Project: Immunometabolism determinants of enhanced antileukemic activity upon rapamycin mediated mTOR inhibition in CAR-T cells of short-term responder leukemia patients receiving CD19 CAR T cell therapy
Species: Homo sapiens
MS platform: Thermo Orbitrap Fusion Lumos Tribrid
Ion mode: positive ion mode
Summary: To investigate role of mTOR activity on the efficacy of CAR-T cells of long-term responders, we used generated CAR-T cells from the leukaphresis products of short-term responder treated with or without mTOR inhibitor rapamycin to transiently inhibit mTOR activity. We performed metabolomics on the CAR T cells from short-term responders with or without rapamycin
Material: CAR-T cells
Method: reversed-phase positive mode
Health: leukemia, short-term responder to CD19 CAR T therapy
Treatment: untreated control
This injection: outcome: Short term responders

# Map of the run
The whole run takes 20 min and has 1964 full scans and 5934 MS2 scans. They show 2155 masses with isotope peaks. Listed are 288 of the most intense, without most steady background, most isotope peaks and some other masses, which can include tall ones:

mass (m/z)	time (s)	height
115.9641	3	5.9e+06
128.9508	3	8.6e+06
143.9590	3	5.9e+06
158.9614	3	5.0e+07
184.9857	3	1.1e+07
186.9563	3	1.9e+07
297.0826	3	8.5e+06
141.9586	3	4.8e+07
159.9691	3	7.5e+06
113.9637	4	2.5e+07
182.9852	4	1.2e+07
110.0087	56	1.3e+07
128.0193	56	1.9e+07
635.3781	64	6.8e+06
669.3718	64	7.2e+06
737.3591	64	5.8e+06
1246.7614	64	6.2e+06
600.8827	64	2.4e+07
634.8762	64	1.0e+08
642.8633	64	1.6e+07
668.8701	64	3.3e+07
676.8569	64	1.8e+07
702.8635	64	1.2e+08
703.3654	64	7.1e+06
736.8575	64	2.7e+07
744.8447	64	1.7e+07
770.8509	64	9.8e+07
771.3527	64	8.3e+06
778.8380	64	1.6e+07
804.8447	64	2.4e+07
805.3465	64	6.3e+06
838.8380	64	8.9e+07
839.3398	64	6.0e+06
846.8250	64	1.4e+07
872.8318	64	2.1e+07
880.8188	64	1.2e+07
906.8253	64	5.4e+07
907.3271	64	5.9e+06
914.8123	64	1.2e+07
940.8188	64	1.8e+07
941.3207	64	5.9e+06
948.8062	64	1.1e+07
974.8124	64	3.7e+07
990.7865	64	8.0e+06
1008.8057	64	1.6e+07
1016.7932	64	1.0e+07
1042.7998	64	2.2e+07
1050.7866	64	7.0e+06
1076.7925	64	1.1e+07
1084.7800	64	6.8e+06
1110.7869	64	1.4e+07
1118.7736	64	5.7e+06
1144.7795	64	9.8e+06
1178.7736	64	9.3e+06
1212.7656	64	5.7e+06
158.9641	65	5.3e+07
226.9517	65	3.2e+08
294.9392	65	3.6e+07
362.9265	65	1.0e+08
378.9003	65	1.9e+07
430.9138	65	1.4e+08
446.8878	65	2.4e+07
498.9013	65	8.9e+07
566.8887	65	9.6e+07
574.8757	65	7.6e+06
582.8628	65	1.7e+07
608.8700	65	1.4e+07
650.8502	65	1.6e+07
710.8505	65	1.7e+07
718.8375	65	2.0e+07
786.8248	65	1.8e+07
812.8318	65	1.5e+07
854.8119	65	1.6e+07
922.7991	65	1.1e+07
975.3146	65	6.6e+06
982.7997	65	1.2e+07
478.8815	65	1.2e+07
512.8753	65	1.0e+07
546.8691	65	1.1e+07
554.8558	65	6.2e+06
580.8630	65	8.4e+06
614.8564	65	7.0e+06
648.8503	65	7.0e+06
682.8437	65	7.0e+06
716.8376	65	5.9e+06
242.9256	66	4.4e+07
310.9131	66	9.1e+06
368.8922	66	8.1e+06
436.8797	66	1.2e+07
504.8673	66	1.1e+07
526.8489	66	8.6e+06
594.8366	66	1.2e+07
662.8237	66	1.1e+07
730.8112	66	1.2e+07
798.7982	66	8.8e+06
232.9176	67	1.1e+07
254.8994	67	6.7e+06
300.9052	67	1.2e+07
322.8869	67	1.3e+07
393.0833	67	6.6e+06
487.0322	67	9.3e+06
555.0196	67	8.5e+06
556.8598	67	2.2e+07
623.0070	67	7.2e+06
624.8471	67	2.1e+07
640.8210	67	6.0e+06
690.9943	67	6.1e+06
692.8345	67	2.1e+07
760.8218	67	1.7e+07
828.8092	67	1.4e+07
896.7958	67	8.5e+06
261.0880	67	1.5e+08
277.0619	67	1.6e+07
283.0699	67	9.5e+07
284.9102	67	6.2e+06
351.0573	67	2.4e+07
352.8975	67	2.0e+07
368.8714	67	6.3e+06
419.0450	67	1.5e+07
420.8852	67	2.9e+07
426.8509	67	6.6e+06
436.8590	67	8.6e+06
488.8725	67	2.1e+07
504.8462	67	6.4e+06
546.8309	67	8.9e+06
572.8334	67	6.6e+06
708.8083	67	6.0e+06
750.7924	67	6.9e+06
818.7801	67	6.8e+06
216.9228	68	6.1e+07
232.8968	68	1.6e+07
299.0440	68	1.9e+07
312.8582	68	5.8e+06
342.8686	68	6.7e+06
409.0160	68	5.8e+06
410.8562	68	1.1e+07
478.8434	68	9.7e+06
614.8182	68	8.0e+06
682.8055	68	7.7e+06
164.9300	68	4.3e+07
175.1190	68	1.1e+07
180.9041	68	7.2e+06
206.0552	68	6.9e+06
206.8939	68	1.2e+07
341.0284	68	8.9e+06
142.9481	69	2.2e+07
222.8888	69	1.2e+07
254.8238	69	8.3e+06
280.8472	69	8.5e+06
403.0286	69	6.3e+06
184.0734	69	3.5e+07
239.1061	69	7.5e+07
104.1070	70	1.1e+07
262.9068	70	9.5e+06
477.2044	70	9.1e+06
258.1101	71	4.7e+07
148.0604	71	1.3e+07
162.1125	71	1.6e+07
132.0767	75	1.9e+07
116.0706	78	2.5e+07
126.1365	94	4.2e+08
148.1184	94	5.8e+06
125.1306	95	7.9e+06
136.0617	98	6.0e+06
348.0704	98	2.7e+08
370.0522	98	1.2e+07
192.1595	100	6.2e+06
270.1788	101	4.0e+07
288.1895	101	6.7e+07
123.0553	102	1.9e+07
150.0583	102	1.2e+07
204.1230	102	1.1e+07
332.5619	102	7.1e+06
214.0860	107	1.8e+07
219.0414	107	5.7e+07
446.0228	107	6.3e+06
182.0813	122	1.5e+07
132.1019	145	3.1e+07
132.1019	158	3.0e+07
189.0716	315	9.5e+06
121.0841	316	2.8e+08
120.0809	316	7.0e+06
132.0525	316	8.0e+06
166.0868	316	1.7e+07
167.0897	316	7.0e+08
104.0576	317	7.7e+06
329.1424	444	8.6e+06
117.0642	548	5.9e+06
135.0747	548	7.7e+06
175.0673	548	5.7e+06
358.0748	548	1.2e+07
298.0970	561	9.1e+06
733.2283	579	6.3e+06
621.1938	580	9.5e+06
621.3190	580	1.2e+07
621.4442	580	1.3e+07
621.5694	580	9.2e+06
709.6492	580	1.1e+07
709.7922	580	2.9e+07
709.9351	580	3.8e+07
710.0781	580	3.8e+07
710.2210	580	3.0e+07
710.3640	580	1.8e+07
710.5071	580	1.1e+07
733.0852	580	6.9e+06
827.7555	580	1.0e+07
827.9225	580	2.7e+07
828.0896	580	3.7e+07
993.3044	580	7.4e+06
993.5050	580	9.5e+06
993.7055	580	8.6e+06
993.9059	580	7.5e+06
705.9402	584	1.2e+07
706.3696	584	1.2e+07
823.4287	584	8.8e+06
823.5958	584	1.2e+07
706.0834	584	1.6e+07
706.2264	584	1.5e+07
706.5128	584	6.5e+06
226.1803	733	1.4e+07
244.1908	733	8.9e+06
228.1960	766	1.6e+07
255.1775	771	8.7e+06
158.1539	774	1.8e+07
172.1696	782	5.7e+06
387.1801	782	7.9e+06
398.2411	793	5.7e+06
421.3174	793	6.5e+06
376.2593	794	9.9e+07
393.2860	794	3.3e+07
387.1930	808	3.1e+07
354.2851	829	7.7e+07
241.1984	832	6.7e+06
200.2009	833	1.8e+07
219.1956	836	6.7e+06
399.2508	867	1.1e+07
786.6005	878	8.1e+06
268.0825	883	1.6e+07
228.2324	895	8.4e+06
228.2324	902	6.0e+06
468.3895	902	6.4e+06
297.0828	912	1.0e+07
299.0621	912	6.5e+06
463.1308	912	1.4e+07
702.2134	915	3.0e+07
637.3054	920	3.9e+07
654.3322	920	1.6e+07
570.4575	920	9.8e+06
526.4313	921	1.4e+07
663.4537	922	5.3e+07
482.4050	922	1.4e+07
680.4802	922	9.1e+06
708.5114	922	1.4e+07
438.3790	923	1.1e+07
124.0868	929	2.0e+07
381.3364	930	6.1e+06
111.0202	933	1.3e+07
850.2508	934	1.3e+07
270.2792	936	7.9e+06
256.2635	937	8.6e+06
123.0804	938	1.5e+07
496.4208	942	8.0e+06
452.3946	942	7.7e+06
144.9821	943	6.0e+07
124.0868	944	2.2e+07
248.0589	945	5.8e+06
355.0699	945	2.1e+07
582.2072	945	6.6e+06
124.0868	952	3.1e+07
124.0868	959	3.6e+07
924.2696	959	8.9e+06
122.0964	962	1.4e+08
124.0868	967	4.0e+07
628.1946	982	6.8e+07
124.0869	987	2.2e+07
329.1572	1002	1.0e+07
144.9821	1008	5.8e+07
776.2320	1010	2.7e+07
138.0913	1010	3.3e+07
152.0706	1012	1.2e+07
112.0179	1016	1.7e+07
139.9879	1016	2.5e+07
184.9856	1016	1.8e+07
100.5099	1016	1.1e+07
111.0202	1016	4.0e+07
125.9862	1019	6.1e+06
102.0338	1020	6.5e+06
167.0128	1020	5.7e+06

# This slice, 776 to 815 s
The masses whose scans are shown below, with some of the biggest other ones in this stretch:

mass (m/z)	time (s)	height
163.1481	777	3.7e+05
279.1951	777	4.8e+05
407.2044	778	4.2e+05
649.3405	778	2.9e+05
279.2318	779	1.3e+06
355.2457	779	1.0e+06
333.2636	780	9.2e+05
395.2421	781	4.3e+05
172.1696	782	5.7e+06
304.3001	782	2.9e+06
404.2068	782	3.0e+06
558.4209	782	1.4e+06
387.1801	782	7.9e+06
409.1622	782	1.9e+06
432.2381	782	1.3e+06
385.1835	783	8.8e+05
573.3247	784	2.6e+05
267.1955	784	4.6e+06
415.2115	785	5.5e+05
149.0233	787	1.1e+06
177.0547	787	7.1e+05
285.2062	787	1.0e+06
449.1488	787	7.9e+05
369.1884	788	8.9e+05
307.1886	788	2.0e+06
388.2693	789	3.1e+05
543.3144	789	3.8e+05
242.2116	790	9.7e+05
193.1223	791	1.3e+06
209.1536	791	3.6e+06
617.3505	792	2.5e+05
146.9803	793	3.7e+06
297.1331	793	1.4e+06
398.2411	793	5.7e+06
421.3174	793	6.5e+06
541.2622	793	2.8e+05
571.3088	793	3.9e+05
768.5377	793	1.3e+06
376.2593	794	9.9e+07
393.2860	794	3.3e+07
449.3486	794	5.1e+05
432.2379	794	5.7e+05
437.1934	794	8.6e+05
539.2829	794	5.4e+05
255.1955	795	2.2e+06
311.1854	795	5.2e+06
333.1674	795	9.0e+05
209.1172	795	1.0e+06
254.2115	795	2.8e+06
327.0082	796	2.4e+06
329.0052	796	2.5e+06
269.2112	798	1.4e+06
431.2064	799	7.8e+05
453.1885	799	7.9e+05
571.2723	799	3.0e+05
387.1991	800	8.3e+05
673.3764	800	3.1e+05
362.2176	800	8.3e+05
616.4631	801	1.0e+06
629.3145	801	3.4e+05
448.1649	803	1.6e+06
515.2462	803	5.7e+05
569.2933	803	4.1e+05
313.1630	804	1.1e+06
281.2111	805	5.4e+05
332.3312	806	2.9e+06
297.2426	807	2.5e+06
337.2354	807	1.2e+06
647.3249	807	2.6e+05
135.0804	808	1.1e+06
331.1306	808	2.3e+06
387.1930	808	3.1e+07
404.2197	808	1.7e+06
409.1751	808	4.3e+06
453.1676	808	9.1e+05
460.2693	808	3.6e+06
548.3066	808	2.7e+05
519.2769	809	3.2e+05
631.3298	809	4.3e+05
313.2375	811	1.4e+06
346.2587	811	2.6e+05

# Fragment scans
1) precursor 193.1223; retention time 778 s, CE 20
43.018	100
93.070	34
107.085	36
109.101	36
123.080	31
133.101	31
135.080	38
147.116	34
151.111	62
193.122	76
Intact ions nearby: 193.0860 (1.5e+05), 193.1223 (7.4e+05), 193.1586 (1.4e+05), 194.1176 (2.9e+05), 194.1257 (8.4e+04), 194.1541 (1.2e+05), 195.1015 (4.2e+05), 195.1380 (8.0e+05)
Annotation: Ion formula C12H17O2+; adduct and structure open. (p = 1.00).
Peak assignments: 193.122 = precursor; 151.111 = C10H15O+ (C2H2O lost); 147.116 = C11H15+ (CH2O2 lost); 135.080 = C9H11O+ (C3H6O lost); 133.101 = C10H13+ (C2H4O2 lost); 123.080 = C8H11O+ (C4H6O lost); 109.101 = C8H13+ (C4H4O2 lost); 107.085 = C8H11+ (C4H6O2 lost); 93.070 = C7H9+ (C5H8O2 lost); 43.018 = C2H3O+ (C10H14O lost)

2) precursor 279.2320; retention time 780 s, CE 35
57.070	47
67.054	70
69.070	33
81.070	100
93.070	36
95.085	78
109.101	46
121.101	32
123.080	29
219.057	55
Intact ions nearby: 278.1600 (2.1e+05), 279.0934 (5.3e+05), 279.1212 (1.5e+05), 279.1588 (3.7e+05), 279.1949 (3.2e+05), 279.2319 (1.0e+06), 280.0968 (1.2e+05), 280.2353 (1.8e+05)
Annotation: Ion formula C18H31O2+; adduct and structure open. (p = 1.00).
Peak assignments: 123.080 = C8H11O+ (C10H20O lost); 121.101 = C9H13+ (C9H18O2 lost); 109.101 = C8H13+ (C10H18O2 lost); 95.085 = C7H11+ (C11H20O2 lost); 93.070 = C7H9+ (C11H22O2 lost); 81.070 = C6H9+ (C12H22O2 lost); 69.070 = C5H9+; 67.054 = C5H7+; 57.070 = C4H9+

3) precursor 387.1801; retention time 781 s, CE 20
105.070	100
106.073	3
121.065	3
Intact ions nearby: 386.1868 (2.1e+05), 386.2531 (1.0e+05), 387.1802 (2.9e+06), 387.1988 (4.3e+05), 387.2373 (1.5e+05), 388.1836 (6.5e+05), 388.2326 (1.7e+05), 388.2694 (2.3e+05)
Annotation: [M+H]+ of C22H26O6; best candidate, uncertain: Cc1ccc(C2OC3COC(c4ccc(C)cc4)OC3C(C(O)CO)O2)cc1. (p = 0.51).
Ranked candidates for C22H26O6 [M+H]+: Cc1ccc(C2OC3COC(c4ccc(C)cc4)OC3C(C(O)CO)O2)cc1 0.51; Cc1ccc(C2OCC(C3OC(c4ccc(C)cc4)OC3C(O)CO)O2)cc1 0.05; Cc1ccc(C2OCC(C(O)C(O)C3COC(c4ccc(C)cc4)O3)O2)cc1 0.04; something else 0.40
Peak assignments: 105.070 = C8H9+

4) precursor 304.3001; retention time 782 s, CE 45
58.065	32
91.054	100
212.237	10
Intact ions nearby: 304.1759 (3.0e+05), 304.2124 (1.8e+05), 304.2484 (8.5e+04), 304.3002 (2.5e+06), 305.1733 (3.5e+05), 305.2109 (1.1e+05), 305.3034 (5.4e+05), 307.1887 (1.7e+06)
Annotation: Benzododecinium, CCCCCCCCCCCC[N+](C)(C)Cc1ccccc1 or a close isomer (C21H38N, [M]+). (p = 0.97).
Peak assignments: 212.237 = C14H30N+ (C7H8 lost); 91.054 = C7H7+; 58.065 = C3H8N+

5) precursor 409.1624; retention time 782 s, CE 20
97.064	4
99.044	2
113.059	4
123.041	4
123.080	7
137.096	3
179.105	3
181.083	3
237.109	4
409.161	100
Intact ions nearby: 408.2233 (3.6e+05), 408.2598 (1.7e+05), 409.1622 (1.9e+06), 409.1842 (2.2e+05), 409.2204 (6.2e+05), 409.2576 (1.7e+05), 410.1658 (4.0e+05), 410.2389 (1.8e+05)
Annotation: Appears at about the same time as scan 3, and together they fit one molecule, C22H26O6, as [M+H]+ there and [M+Na]+ here. So this ion is probably C22H26NaO6+.
Peak assignments: 409.161 = precursor; 237.109 = C11H18NaO4+ (C11H8O2 lost); 181.083 = C8H14NaO3+; 137.096 = C9H13O+; 123.080 = C8H11O+; 123.041 = C5H8NaO2+; 113.059 = C6H9O2+; 99.044 = C5H7O2+; 97.064 = C6H9O+

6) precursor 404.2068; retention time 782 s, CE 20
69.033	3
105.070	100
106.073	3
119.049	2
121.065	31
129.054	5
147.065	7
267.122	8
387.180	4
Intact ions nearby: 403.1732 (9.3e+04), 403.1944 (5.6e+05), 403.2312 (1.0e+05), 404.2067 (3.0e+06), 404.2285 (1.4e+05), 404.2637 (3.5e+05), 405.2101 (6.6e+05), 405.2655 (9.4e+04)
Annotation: Elutes with scan 3, and together they fit one molecule, C22H26O6, as [M+H]+ there and [M+NH4]+ here. So this ion is probably C22H30NO6+.
Ranked candidates for C22H26O6 [M+NH4]+: Cc1ccc(C2OC3COC(c4ccc(C)cc4)OC3C(C(O)CO)O2)cc1 0.47; Cc1ccc(C2OCC(C(O)C(O)C3COC(c4ccc(C)cc4)O3)O2)cc1 0.09; Cc1ccccc1C1OC2COC(c3ccccc3C)OC2C(C(O)CO)O1 0.04; Cc1ccc(C2OCC(C3OC(c4ccc(C)cc4)OC3C(O)CO)O2)cc1 0.03; something else 0.37
Peak assignments: 267.122 = C14H19O5+ (C8H11NO lost); 147.065 = C6H11O4+; 129.054 = C6H9O3+; 121.065 = C8H9O+; 105.070 = C8H9+

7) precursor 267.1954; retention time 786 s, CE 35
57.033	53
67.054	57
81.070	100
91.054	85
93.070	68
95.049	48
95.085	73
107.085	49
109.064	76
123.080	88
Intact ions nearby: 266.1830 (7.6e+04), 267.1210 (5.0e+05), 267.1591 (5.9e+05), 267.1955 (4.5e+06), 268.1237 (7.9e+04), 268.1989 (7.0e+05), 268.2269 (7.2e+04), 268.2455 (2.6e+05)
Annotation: Ion formula C16H27O3+; adduct and structure open. (p = 1.00).
Peak assignments: 123.080 = C8H11O+ (C8H16O2 lost); 109.064 = C7H9O+ (C9H18O2 lost); 107.085 = C8H11+ (C8H16O3 lost); 95.085 = C7H11+ (C9H16O3 lost); 95.049 = C6H7O+ (C10H20O2 lost); 93.070 = C7H9+ (C9H18O3 lost); 91.054 = C7H7+ (C9H20O3 lost); 81.070 = C6H9+ (C10H18O3 lost); 67.054 = C5H7+; 57.033 = C3H5O+

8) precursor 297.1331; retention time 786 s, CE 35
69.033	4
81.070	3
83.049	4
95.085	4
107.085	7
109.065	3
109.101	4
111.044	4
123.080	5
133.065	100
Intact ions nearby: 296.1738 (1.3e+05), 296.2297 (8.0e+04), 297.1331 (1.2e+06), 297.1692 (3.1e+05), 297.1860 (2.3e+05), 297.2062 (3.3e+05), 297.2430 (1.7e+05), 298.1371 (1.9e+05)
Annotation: C15H21O6+; most likely C15H20O6 as [M+H]+. No structure assigned. (p = 0.81).
Peak assignments: 133.065 = C9H9O+ (C6H12O5 lost); 123.080 = C8H11O+ (C7H10O5 lost); 107.085 = C8H11+ (C7H10O6 lost); 95.085 = C7H11+

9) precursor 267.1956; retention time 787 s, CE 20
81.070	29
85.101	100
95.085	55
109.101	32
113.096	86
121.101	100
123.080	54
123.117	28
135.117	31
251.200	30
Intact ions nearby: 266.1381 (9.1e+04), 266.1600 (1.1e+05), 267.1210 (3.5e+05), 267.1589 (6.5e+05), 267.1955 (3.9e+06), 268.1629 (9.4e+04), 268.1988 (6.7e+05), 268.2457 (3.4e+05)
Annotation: Best ion formula, uncertain: C16H27O3+. (p = 0.78).
Peak assignments: 135.117 = C10H15+ (C6H12O3 lost); 123.117 = C9H15+ (C7H12O3 lost); 123.080 = C8H11O+ (C8H16O2 lost); 121.101 = C9H13+ (C7H14O3 lost); 113.096 = C7H13O+ (C9H14O2 lost); 109.101 = C8H13+ (C8H14O3 lost); 95.085 = C7H11+ (C9H16O3 lost); 85.101 = C6H13+ (C10H14O3 lost); 81.070 = C6H9+ (C10H18O3 lost)

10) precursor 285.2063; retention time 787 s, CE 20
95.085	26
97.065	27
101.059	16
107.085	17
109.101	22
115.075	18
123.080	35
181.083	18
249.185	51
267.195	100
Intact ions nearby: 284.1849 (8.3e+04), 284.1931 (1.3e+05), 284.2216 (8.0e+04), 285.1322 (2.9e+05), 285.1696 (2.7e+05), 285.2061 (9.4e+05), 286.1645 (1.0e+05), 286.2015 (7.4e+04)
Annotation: Ion formula C16H29O4+; adduct and structure open. (p = 1.00).
Peak assignments: 267.195 = C16H27O3+ (H2O lost); 249.185 = C16H25O2+ (2 H2O lost); 123.080 = C8H11O+ (C8H18O3 lost); 115.075 = C6H11O2+ (C10H18O2 lost); 109.101 = C8H13+ (C8H16O4 lost); 107.085 = C8H11+ (C8H18O4 lost); 101.059 = C5H9O2+ (C11H20O2 lost); 97.065 = C6H9O+ (C10H20O3 lost); 95.085 = C7H11+ (C9H18O4 lost)

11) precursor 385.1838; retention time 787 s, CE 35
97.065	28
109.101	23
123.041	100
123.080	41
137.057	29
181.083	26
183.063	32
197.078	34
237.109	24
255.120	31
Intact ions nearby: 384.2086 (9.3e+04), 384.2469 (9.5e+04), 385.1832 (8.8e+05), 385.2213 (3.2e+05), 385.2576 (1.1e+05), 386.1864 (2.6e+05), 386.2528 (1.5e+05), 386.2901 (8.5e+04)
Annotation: C17H30NaO8+; most likely C17H30O8 as [M+Na]+. No structure assigned. This scan alone may not settle the call. (p = 0.73).
Peak assignments: 255.120 = C11H20NaO5+ (C6H10O3 lost); 237.109 = C11H18NaO4+ (C6H12O4 lost); 197.078 = C8H14NaO4+ (C9H16O4 lost); 183.063 = C7H12NaO4+; 181.083 = C8H14NaO3+; 137.057 = C6H10NaO2+; 123.080 = C8H11O+; 123.041 = C5H8NaO2+; 109.101 = C8H13+; 97.065 = C6H9O+

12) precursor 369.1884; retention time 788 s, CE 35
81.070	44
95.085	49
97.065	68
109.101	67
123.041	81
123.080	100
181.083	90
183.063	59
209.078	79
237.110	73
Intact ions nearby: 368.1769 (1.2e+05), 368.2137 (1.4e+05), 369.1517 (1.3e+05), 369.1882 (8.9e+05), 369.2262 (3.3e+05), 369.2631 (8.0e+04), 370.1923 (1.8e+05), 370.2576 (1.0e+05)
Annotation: C17H30NaO7+; most likely C17H30O7 as [M+Na]+. No structure assigned. (p = 0.76).
Peak assignments: 237.110 = C11H18NaO4+ (C6H12O3 lost); 209.078 = C9H14NaO4+ (C8H16O3 lost); 183.063 = C7H12NaO4+ (C10H18O3 lost); 181.083 = C8H14NaO3+ (C9H16O4 lost); 123.080 = C8H11O+; 123.041 = C5H8NaO2+; 109.101 = C8H13+; 97.065 = C6H9O+; 95.085 = C7H11+; 81.070 = C6H9+

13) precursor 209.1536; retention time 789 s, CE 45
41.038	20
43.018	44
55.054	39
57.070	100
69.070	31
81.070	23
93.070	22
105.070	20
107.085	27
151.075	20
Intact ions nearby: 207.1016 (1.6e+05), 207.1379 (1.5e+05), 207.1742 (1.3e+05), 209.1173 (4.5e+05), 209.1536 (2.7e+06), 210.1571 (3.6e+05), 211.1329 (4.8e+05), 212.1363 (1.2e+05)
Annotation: Ion formula C13H21O2+; adduct and structure open. (p = 0.99).
Peak assignments: 151.075 = C9H11O2+ (C4H10 lost); 107.085 = C8H11+ (C5H10O2 lost); 105.070 = C8H9+ (C5H12O2 lost); 93.070 = C7H9+ (C6H12O2 lost); 81.070 = C6H9+ (C7H12O2 lost); 69.070 = C5H9+ (C8H12O2 lost); 57.070 = C4H9+ (C9H12O2 lost); 55.054 = C4H7+ (C9H14O2 lost); 43.018 = C2H3O+ (C11H18O lost); 41.038 = C3H5+ (C10H16O2 lost)

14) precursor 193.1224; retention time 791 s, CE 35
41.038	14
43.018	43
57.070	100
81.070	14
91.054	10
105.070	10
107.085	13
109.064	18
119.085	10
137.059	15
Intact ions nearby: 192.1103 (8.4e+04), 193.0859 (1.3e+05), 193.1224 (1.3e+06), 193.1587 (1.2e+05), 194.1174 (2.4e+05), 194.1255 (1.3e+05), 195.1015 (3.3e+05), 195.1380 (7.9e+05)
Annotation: Ion formula C12H17O2+; adduct and structure open. (p = 0.96).
Peak assignments: 137.059 = C8H9O2+ (C4H8 lost); 119.085 = C9H11+ (C3H6O2 lost); 109.064 = C7H9O+ (C5H8O lost); 107.085 = C8H11+ (C4H6O2 lost); 105.070 = C8H9+ (C4H8O2 lost); 91.054 = C7H7+ (C5H10O2 lost); 81.070 = C6H9+ (C6H8O2 lost); 57.070 = C4H9+ (C8H8O2 lost); 43.018 = C2H3O+ (C10H14O lost); 41.038 = C3H5+ (C9H12O2 lost)

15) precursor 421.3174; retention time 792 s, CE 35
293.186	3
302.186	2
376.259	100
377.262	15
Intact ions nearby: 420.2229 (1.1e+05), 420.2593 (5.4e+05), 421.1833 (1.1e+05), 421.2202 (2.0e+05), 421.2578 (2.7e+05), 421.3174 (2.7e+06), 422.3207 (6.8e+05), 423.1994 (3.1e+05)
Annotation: Best ion formula, uncertain: C23H41N4O3+. This scan alone may not settle the call. (p = 0.81).
Peak assignments: 376.259 = C21H34N3O3+ (C2H7N lost)

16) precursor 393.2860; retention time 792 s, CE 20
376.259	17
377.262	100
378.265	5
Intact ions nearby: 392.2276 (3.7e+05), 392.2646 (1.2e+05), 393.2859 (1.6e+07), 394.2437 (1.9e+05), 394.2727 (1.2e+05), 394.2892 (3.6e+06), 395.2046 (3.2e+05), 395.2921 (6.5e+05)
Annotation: Best ion formula, uncertain: C21H37N4O3+. Another ion of the same compound would help confirm this. Much of the strong signal is not assigned to this ion.

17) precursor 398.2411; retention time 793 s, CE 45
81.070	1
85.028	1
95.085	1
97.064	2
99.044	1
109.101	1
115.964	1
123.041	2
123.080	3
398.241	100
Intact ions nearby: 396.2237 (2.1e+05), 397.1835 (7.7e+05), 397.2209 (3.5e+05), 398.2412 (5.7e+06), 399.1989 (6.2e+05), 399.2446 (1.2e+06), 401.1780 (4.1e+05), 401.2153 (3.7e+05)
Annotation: Elutes with scan 16, and the two masses fit one molecule, C21H33N3O3, as [M+NH4]+ there and [M+Na]+ here. That would make the ion C21H33N3NaO3+.
Peak assignments: 398.241 = precursor; 123.080 = C8H11O+; 123.041 = C5H8NaO2+; 109.101 = C8H13+; 99.044 = C5H7O2+; 97.064 = C6H9O+; 95.085 = C7H11+; 85.028 = C4H5O2+; 81.070 = C6H9+

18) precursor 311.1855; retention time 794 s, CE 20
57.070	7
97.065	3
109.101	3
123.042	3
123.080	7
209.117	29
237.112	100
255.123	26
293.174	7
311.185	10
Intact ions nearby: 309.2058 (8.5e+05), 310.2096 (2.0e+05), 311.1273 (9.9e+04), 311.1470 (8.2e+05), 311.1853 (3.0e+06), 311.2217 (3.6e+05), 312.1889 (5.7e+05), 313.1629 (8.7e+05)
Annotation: C17H27O5+; most likely C17H26O5 as [M+H]+. No structure assigned. (p = 0.78).
Peak assignments: 311.185 = precursor; 293.174 = C17H25O4+ (H2O lost); 255.123 = C13H19O5+ (C4H8 lost); 237.112 = C13H17O4+ (C4H10O lost); 209.117 = C12H17O3+ (C5H10O2 lost); 123.080 = C8H11O+ (C9H16O4 lost); 57.070 = C4H9+

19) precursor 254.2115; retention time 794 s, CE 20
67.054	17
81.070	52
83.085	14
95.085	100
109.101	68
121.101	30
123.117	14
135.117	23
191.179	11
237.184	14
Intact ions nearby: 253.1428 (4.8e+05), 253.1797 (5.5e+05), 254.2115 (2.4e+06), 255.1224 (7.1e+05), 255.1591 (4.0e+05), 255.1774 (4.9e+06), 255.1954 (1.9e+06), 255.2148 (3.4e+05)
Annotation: Ion formula C15H28NO2+; adduct and structure open. (p = 1.00).
Peak assignments: 237.184 = C15H25O2+ (NH3 lost); 191.179 = C14H23+ (CH5NO2 lost); 135.117 = C10H15+ (C5H13NO2 lost); 123.117 = C9H15+ (C6H13NO2 lost); 121.101 = C9H13+ (C6H15NO2 lost); 109.101 = C8H13+ (C7H15NO2 lost); 95.085 = C7H11+ (C8H17NO2 lost); 83.085 = C6H11+ (C9H17NO2 lost); 81.070 = C6H9+ (C9H19NO2 lost); 67.054 = C5H7+ (C10H21NO2 lost)

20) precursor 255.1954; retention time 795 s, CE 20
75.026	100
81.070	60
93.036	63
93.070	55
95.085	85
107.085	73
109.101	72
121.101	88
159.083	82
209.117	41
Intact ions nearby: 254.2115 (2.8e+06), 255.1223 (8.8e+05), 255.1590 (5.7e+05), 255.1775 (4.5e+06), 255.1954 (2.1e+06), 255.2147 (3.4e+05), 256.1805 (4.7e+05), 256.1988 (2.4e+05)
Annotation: Best ion formula, uncertain: C15H27O3+. (p = 0.78) The spectrum may be mixed.
Peak assignments: 121.101 = C9H13+ (C6H14O3 lost); 109.101 = C8H13+ (C7H14O3 lost); 107.085 = C8H11+ (C7H16O3 lost); 95.085 = C7H11+ (C8H16O3 lost); 93.070 = C7H9+ (C8H18O3 lost); 81.070 = C6H9+ (C9H18O3 lost)

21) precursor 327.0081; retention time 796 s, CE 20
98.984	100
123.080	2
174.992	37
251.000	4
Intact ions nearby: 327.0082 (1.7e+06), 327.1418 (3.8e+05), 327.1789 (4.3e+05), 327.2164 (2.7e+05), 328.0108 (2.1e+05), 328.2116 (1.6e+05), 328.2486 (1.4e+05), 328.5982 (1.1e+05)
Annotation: Best ion formula, uncertain: C9H19Cl3O4P+. (p = 0.80).
Ranked candidates for C9H18Cl3O4P [M+H]+: Tris(2-chloropropyl) phosphate, CC(Cl)COP(=O)(OCC(C)Cl)OCC(C)Cl 0.19; Tris(1-chloro-2-propyl)phosphate, CC(CCl)OP(=O)(OC(C)CCl)OC(C)CCl 0.17; bis(1-chloropropan-2-yl) 2-chloropropyl phosphate, CC(Cl)COP(=O)(OC(C)CCl)OC(C)CCl 0.06; 1-chloropropan-2-yl bis(2-chloropropyl) phosphate, CC(Cl)COP(=O)(OCC(C)Cl)OC(C)CCl 0.04; Tris(3-chloropropyl) phosphate, O=P(OCCCCl)(OCCCCl)OCCCCl 0.04; something else 0.50

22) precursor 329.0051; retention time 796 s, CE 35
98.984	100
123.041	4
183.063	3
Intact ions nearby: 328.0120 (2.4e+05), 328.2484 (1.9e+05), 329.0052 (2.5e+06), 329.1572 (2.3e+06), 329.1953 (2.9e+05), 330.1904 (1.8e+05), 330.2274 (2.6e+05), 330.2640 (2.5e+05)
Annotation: Best ion formula, uncertain: C9H19Cl3O4P+. What was isolated is the M+2 isotope of that ion. (p = 0.78) The spectrum may be mixed.

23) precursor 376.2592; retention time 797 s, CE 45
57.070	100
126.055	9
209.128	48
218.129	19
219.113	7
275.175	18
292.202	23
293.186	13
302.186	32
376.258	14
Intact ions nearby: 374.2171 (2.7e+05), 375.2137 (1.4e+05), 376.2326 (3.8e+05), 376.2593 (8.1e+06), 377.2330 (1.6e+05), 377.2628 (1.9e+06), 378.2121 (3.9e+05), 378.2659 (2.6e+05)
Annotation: Appears at about the same time as scan 17, and the two masses fit one molecule, C21H33N3O3, as [M+Na]+ there and [M+H]+ here. [M+H]+ of C21H33N3O3, probably CC(C)(C)C(=O)Nc1cc(NC(=O)C(C)(C)C)cc(NC(=O)C(C)(C)C)c1. (p = 0.74).
Ranked candidates for C21H33N3O3 [M+H]+: CC(C)(C)C(=O)Nc1cc(NC(=O)C(C)(C)C)cc(NC(=O)C(C)(C)C)c1 0.74; something else 0.26
Peak assignments: 376.258 = precursor; 302.186 = C17H24N3O2+ (C4H10O lost); 293.186 = C16H25N2O3+ (C5H9N lost); 292.202 = C16H26N3O2+ (piece *Nc1cc(NC(=O)C(C)(C)C)cc(NC(=O)C(C)(C)C)c1); 275.175 = C16H23N2O2+ (piece *c1cc(NC(=O)C(C)(C)C)cc(NC(=O)C(C)(C)C)c1); 219.113 = C12H15N2O2+ (C9H19NO lost); 218.129 = C12H16N3O+ (C9H18O2 lost); 209.128 = C11H17N2O2+ (C10H17NO lost); 126.055 = C6H8NO2+; 57.070 = C4H9+ (piece *C(C)(C)C)

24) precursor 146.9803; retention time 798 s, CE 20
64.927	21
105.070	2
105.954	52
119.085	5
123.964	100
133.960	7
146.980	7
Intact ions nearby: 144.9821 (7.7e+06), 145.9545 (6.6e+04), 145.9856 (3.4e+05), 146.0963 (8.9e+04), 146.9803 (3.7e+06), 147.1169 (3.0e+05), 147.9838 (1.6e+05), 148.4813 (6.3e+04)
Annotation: Likely inorganic or metal-containing ion. (p = 0.80)

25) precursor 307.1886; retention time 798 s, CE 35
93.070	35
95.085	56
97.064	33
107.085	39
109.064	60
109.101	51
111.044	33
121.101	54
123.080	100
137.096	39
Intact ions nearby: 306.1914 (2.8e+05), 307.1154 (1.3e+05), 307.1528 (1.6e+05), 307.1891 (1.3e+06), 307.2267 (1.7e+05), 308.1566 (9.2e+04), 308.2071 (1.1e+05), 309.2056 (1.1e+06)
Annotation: Elutes with scan 10, and the two masses fit one molecule, C16H28O4, as [M+H]+ there and [M+Na]+ here. Without that clue: By mass alone: 137.096 C9H13O+, 123.080 C8H11O+, 121.101 C9H13+, 111.044 C6H7O2+, 109.101 C8H13+, 109.064 C7H9O+, 107.085 C8H11+, 97.064 C6H9O+, 95.085 C7H11+, 93.070 C7H9+. Candidate ion formulas, none certain: C16H28NaO4+ 0.14.

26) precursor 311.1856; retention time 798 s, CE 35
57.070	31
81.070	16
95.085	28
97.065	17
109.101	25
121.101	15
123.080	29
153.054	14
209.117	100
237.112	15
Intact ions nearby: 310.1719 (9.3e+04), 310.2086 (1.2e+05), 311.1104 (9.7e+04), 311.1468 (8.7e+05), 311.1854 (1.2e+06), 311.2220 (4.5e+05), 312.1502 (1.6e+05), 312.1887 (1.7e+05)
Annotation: Best ion formula, uncertain: C17H27O5+. (p = 0.53) The spectrum may be mixed.
Peak assignments: 237.112 = C13H17O4+ (C4H10O lost); 209.117 = C12H17O3+ (C5H10O2 lost); 153.054 = C8H9O3+ (C9H18O2 lost); 123.080 = C8H11O+ (C9H16O4 lost); 121.101 = C9H13+ (C8H14O5 lost); 109.101 = C8H13+; 97.065 = C6H9O+; 95.085 = C7H11+; 81.070 = C6H9+; 57.070 = C4H9+

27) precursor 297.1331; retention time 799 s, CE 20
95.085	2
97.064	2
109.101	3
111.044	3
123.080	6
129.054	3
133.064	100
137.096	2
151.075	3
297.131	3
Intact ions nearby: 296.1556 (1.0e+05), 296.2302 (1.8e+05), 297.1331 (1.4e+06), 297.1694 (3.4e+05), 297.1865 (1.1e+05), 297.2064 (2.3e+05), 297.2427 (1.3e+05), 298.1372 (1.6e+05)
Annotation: C15H21O6+; most likely C15H20O6 as [M+H]+. No structure assigned. (p = 0.90).
Peak assignments: 297.131 = precursor; 133.064 = C9H9O+ (C6H12O5 lost); 123.080 = C8H11O+ (C7H10O5 lost)

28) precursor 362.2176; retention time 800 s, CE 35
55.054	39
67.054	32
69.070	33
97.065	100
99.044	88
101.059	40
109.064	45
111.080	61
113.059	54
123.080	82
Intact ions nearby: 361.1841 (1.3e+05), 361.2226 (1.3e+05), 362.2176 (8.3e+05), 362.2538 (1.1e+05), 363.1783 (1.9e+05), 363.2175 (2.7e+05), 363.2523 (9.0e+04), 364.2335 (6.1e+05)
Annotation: C17H32NO7+; most likely C17H28O7 as [M+NH4]+. No structure assigned. (p = 0.82).
Peak assignments: 123.080 = C8H11O+; 113.059 = C6H9O2+; 111.080 = C7H11O+; 109.064 = C7H9O+; 101.059 = C5H9O2+; 99.044 = C5H7O2+; 97.065 = C6H9O+; 69.070 = C5H9+; 67.054 = C5H7+; 55.054 = C4H7+

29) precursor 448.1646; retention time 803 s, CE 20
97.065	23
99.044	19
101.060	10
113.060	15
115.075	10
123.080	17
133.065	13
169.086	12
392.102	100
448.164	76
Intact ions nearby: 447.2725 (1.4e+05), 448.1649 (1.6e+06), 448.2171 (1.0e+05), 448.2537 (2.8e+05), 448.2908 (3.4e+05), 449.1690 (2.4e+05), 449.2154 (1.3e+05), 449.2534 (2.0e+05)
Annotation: Losses from the precursor: C4H8 to 392.102. By mass alone: 169.086 C9H13O3+, 123.080 C8H11O+, 115.075 C6H11O2+, 113.060 C6H9O2+, 101.060 C5H9O2+, 99.044 C5H7O2+, 97.065 C6H9O+. Candidate ion formulas, none certain: C19H32NO7P2+ 0.34.

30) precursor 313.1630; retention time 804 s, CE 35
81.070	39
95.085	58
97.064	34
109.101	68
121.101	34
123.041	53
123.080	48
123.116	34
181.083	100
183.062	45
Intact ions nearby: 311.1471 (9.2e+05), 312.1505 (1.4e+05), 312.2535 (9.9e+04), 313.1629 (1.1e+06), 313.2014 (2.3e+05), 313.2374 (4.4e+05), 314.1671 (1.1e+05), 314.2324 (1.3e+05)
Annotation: C14H26NaO6+; most likely C14H26O6 as [M+Na]+. No structure assigned. (p = 0.75).
Peak assignments: 183.062 = C7H12NaO4+ (C7H14O2 lost); 181.083 = C8H14NaO3+ (C6H12O3 lost); 123.116 = C9H15+ (C5H11NaO6 lost); 123.080 = C8H11O+; 123.041 = C5H8NaO2+ (C9H18O4 lost); 121.101 = C9H13+; 109.101 = C8H13+; 97.064 = C6H9O+; 95.085 = C7H11+; 81.070 = C6H9+

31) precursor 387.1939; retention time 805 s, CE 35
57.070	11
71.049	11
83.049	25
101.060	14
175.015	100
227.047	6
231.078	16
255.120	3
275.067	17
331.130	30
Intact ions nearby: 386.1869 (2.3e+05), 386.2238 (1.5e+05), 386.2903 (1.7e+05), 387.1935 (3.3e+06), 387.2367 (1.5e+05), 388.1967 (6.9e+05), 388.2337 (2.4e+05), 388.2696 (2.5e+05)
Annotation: Losses from the precursor: C4H8 to 331.130. By mass alone: 101.060 C5H9O2+, 83.049 C5H7O+, 71.049 C4H7O+, 57.070 C4H9+.

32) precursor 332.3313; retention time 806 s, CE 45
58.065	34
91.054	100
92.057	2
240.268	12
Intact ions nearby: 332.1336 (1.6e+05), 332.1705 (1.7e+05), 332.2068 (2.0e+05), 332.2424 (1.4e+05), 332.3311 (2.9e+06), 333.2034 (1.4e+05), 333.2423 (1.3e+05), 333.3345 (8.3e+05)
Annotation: Ion formula C23H42N+; adduct and structure open. (p = 1.00).
Peak assignments: 240.268 = C16H34N+ (C7H8 lost); 91.054 = C7H7+; 58.065 = C3H8N+

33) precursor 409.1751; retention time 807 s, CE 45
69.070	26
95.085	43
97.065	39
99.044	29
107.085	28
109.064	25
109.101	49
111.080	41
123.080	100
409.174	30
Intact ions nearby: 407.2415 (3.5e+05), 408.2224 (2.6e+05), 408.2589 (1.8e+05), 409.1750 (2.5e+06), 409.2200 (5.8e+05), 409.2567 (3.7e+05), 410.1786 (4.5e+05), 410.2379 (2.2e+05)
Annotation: By mass alone: 123.080 C8H11O+, 111.080 C7H11O+, 109.101 C8H13+, 109.064 C7H9O+, 107.085 C8H11+, 99.044 C5H7O2+, 97.065 C6H9O+, 95.085 C7H11+, 69.070 C5H9+. Candidate ion formulas, none certain: C19H31NaO6P+ 0.35.

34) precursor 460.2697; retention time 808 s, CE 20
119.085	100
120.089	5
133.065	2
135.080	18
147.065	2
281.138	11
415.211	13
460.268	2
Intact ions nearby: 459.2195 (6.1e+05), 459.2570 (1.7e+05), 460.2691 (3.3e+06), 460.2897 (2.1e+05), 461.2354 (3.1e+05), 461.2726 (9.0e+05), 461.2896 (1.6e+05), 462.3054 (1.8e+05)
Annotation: Level 4: C26H38NO6+.
Peak assignments: 460.268 = precursor; 415.211 = C24H31O6+ (C2H7N lost); 281.138 = C15H21O5+ (C11H17NO lost); 135.080 = C9H11O+; 119.085 = C9H11+

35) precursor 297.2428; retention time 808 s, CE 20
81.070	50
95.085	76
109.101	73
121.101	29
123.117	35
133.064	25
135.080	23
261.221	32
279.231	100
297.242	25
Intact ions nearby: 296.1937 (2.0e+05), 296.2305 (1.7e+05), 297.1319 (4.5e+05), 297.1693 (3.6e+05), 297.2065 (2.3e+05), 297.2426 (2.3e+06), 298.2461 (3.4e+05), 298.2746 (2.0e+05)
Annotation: A weak lead: FA 18:1;O2, C18H34O4, [M+H-H2O]+. (p = 0.53).
Peak assignments: 297.242 = precursor; 279.231 = C18H31O2+ (H2O lost); 261.221 = C18H29O+ (2 H2O lost); 135.080 = C9H11O+; 133.064 = C9H9O+; 123.117 = C9H15+ (C9H18O3 lost); 121.101 = C9H13+ (C9H20O3 lost); 109.101 = C8H13+ (C10H20O3 lost); 95.085 = C7H11+; 81.070 = C6H9+

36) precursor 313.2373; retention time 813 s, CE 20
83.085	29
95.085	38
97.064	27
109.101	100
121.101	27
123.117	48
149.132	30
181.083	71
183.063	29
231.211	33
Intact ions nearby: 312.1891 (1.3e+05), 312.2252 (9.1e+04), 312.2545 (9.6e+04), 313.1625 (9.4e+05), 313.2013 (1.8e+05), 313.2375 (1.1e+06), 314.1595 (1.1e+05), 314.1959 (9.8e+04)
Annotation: Ion formula C18H33O4+; adduct and structure open. (p = 1.00).
Peak assignments: 231.211 = C17H27+; 149.132 = C11H17+ (C7H16O4 lost); 123.117 = C9H15+ (C9H18O4 lost); 121.101 = C9H13+ (C9H20O4 lost); 109.101 = C8H13+; 97.064 = C6H9O+; 95.085 = C7H11+; 83.085 = C6H11+

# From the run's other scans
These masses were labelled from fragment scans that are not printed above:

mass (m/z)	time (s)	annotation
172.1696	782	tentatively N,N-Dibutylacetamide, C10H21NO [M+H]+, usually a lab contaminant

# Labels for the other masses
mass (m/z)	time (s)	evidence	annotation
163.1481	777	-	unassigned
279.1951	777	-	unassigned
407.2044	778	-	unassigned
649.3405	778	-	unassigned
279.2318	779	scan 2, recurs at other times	C18H31O2+ (perhaps background, or a peak's tail)
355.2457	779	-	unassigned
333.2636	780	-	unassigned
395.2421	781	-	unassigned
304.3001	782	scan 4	Benzododecinium or an isomer, C21H38N [M]+, usually a lab contaminant
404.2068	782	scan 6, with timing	probably [M+NH4]+ of the molecule that gives 387.1801 (C22H26O6)
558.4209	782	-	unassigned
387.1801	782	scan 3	tentatively Cc1ccc(C2OC3COC(c4ccc(C)cc4)OC3C(C(O)CO)O2)cc1, C22H26O6 [M+H]+
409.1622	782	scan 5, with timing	probably [M+Na]+ of the molecule that gives 387.1801 (C22H26O6)
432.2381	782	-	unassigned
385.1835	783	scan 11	probably C17H30O8 [M+Na]+
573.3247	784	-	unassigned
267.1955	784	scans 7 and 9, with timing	probably [M+H-H2O]+ of the molecule that gives 285.2062 (C16H28O4)
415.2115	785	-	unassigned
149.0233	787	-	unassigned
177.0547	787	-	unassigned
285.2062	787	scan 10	C16H29O4+, which with 307.1886 and 267.1955 fits [M+H]+ of C16H28O4
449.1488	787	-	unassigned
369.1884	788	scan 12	probably C17H30O7 [M+Na]+
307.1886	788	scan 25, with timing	probably [M+Na]+ of the molecule that gives 285.2062 (C16H28O4)
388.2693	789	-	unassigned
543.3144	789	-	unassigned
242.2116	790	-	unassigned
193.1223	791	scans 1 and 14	C12H17O2+
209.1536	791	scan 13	C13H21O2+
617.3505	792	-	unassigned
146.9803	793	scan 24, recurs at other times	probably an inorganic or metal-containing ion (perhaps background, or a peak's tail)
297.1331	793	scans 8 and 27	probably C15H20O6 [M+H]+
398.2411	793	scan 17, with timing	probably [M+Na]+ of the molecule that gives 376.2593 (C21H33N3O3), usually a lab contaminant
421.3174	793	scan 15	tentatively C23H41N4O3+
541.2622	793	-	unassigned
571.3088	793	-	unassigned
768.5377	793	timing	probably [2M+NH4]+ of the molecule that gives 376.2593 (C21H33N3O3), usually a lab contaminant
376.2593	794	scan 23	likely CC(C)(C)C(=O)Nc1cc(NC(=O)C(C)(C)C)cc(NC(=O)C(C)(C)C)c1, C21H33N3O3 [M+H]+, usually a lab contaminant
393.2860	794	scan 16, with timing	probably [M+NH4]+ of the molecule that gives 376.2593 (C21H33N3O3), usually a lab contaminant
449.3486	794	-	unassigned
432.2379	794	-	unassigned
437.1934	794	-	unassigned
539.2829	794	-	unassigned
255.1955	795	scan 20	tentatively C15H27O3+ (the spectrum may be mixed)
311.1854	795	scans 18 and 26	probably C17H26O5 [M+H]+
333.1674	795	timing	probably [M+Na]+ of the molecule that gives 311.1854 (C17H26O5)
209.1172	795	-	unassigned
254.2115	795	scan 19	C15H28NO2+
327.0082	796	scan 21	tentatively C9H19Cl3O4P+
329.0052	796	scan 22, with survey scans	probably an isotope peak of 327.0082
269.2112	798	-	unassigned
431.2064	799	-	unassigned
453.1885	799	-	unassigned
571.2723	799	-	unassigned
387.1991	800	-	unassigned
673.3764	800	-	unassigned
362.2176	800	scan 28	probably C17H28O7 [M+NH4]+
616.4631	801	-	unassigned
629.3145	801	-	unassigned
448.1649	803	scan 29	unassigned
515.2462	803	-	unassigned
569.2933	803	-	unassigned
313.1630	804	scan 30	probably C14H26O6 [M+Na]+
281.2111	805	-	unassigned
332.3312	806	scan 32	C23H42N+
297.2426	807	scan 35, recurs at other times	tentatively FA 18:1;O2, C18H34O4 [M+H-H2O]+ (perhaps background, or a peak's tail)
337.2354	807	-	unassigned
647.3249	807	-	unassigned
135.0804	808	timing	probably an in-source fragment of the molecule that gives 460.2693 (C26H38NO6+)
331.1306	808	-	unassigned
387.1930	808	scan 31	unassigned
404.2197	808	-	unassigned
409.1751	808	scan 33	unassigned
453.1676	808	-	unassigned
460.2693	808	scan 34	C26H38NO6+
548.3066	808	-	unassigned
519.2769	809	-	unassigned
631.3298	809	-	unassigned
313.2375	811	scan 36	C18H33O4+
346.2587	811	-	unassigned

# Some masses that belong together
- At 782 s, 3 masses probably come from one molecule, tentatively Cc1ccc(C2OC3COC(c4ccc(C)cc4)OC3C(C(O)CO)O2)cc1 (C22H26O6): 387.1801 [M+H]+, 409.1622 [M+Na]+ and 404.2068 [M+NH4]+.
- At 787 s, 3 masses probably come from one molecule, C16H28O4: 285.2062 [M+H]+, 307.1886 [M+Na]+ and 267.1955 [M+H-H2O]+.
- At 794 s, 4 masses probably come from one molecule, likely CC(C)(C)C(=O)Nc1cc(NC(=O)C(C)(C)C)cc(NC(=O)C(C)(C)C)c1 (C21H33N3O3), usually a lab contaminant: 376.2593 [M+H]+, 398.2411 [M+Na]+, 393.2860 [M+NH4]+ and 768.5377 [2M+NH4]+.
- At 795 s, 2 masses probably come from one molecule, C17H26O5: 311.1854 [M+H]+ and 333.1674 [M+Na]+.